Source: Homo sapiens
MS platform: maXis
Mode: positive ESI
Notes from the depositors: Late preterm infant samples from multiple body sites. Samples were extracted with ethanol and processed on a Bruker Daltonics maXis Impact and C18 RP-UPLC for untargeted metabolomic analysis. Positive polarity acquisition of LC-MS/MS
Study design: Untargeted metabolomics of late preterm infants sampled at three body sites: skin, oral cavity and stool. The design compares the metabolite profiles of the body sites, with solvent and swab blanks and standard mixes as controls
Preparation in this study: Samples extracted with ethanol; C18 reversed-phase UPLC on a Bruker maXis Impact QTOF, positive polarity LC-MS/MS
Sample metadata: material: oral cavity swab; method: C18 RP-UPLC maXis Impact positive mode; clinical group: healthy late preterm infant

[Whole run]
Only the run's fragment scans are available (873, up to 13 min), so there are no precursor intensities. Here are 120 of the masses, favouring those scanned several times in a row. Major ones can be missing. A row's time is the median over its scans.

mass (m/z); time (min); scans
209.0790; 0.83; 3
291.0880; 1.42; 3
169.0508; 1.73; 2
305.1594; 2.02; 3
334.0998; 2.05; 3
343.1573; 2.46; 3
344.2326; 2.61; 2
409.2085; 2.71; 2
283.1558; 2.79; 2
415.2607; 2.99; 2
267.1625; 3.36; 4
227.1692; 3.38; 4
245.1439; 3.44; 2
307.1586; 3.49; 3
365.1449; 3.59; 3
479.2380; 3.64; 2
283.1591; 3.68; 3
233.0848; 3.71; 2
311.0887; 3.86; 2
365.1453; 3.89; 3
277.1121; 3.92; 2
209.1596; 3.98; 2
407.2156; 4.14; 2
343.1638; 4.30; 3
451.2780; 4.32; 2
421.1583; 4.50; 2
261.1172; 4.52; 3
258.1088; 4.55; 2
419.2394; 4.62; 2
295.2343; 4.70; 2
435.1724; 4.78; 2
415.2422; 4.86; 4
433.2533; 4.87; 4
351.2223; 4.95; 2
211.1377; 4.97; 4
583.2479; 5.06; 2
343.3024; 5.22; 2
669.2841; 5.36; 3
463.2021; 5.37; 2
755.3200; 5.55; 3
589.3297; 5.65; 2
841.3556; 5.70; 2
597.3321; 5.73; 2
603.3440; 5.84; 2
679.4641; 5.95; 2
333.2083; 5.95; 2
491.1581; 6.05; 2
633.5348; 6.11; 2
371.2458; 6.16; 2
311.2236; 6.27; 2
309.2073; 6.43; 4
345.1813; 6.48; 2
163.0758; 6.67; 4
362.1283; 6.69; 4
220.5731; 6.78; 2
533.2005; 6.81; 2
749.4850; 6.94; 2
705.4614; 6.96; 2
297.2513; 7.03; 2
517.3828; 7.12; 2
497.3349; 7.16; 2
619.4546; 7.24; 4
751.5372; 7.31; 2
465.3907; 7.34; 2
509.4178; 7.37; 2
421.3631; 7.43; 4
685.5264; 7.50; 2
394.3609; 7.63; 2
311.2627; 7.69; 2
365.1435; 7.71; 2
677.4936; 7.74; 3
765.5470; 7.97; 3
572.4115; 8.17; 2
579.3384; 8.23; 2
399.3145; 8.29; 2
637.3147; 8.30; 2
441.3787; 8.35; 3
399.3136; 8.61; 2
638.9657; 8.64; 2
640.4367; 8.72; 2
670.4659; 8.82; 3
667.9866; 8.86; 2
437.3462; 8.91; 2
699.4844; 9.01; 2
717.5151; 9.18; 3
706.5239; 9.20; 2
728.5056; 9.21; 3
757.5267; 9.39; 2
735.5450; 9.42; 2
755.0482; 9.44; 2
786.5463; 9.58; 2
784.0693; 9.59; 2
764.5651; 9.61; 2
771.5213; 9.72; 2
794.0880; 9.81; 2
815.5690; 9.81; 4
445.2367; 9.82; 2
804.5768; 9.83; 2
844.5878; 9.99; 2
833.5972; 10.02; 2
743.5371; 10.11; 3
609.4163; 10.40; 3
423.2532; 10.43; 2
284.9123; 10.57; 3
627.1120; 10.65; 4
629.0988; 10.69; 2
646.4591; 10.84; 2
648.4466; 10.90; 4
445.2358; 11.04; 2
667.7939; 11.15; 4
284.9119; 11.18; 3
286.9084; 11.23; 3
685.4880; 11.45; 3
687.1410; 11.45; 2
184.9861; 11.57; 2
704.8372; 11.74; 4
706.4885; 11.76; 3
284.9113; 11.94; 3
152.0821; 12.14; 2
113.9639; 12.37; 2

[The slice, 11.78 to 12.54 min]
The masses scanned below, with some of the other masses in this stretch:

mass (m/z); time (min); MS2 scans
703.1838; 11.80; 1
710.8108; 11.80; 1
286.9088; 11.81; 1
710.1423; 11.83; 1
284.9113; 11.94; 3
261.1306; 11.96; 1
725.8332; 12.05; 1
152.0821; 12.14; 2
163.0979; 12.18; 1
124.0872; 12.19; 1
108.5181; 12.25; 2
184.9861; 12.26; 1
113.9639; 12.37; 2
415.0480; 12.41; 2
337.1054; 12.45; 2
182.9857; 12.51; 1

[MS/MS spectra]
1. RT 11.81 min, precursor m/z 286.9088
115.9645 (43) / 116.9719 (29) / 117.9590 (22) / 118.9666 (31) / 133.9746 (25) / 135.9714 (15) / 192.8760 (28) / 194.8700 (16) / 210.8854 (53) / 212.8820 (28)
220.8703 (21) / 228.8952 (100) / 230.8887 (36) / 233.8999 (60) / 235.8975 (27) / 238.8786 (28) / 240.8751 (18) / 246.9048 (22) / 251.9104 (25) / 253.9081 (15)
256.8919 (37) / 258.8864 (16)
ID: Likely inorganic or metal-containing ion.

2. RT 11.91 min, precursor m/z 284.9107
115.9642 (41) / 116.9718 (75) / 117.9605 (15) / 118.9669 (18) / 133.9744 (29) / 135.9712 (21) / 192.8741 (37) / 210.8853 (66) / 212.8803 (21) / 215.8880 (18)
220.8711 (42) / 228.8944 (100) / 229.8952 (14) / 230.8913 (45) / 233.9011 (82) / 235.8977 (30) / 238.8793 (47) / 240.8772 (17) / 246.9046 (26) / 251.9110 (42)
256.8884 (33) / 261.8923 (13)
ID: Likely inorganic or metal-containing ion.

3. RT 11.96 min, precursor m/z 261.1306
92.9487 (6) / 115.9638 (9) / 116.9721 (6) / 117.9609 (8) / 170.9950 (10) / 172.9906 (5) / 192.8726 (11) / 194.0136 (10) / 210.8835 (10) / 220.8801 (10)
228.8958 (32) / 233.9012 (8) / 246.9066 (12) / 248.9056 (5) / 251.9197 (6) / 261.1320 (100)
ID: Likely inorganic or metal-containing ion.

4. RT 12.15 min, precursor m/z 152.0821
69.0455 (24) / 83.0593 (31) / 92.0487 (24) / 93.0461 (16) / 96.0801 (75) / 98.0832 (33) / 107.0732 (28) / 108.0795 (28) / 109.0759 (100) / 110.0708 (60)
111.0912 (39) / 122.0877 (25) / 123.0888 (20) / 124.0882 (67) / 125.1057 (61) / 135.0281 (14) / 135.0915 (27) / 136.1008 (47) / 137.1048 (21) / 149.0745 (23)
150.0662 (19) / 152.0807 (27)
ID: C7H10N3O+; most likely C7H9N3O as [M+H]+. No structure assigned.
Peak assignments:
- 69.0455 = C3H5N2+
- 83.0593 = C4H7N2+
- 92.0487 = C6H6N+
- 93.0461 = C5H5N2+
- 96.0801 = C6H10N+
- 109.0759 = C6H9N2+
- 110.0708 = C5H8N3+
- 124.0882 = C6H10N3+
- 152.0807 = C7H10N3O+ precursor
Ranked candidates for C7H11N3O2 [M+H-H2O]+:
- 1-Methyl-L-histidine, Cn1cnc(CC(N)C(=O)O)c1 17%
- not listed 83%

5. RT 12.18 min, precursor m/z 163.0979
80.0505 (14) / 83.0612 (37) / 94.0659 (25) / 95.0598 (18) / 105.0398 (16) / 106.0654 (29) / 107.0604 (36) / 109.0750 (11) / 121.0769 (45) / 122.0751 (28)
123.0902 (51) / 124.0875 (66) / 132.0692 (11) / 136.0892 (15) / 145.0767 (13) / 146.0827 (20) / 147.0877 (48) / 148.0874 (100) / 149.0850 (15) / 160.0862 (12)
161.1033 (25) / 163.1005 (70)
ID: C8H11N4+; most likely C8H10N4 as [M+H]+. No structure assigned.
Peak assignments:
- 80.0505 = C5H6N+
- 83.0612 = C4H7N2+
- 94.0659 = C6H8N+
- 95.0598 = C5H7N2+
- 106.0654 = C7H8N+
- 107.0604 = C6H7N2+
- 109.0750 = C6H9N2+
- 121.0769 = C7H9N2+
- 123.0902 = C7H11N2+
- 124.0875 = C6H10N3+

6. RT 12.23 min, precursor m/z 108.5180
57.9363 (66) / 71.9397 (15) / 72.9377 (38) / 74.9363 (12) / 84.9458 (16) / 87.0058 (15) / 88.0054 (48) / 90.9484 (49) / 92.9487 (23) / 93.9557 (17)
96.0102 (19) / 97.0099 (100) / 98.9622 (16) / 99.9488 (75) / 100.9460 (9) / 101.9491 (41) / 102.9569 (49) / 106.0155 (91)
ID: Likely inorganic or metal-containing ion. A better scan would help confirm this.

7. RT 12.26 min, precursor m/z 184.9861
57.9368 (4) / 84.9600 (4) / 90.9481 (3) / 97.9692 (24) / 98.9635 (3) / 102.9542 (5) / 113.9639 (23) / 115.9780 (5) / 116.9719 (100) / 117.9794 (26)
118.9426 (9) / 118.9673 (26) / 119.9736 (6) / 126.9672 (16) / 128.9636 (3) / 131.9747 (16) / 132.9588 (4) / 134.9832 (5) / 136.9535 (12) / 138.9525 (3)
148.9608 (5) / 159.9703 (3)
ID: Likely inorganic or metal-containing ion.

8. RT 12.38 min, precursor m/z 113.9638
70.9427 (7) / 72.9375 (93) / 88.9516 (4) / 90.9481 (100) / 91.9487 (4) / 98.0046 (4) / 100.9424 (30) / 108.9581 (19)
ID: Likely inorganic or metal-containing ion.

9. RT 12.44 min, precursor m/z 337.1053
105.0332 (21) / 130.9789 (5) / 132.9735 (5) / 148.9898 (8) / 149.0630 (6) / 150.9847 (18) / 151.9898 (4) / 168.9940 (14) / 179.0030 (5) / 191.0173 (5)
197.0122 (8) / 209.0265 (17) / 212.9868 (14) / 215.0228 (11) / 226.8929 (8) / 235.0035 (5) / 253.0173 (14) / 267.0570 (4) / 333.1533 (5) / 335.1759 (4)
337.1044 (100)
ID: Best ion formula, uncertain: C18H18NaO5+. A better scan would help confirm this.

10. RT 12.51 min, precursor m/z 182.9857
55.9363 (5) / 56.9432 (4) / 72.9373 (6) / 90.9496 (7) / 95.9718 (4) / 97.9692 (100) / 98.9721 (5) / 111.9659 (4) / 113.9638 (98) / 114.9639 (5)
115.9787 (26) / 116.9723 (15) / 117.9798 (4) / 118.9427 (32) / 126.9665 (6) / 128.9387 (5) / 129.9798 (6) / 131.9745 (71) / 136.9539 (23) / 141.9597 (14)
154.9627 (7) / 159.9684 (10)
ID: Likely inorganic or metal-containing ion.

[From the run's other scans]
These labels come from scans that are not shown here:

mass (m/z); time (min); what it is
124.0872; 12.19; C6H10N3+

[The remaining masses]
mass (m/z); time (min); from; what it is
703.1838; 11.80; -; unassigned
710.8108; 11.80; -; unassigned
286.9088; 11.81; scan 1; probably an inorganic or metal-containing ion
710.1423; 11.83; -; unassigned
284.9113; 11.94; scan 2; probably an inorganic or metal-containing ion
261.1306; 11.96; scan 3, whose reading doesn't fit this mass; unassigned
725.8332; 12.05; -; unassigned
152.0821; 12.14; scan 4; probably C7H9N3O [M+H]+
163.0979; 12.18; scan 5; probably C8H10N4 [M+H]+
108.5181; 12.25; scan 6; probably an inorganic or metal-containing ion
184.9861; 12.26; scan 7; probably an inorganic or metal-containing ion
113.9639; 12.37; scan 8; probably an inorganic or metal-containing ion
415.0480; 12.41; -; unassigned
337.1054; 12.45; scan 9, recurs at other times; tentatively C18H18NaO5+ (perhaps background, or a peak's tail)
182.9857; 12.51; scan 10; probably an inorganic or metal-containing ion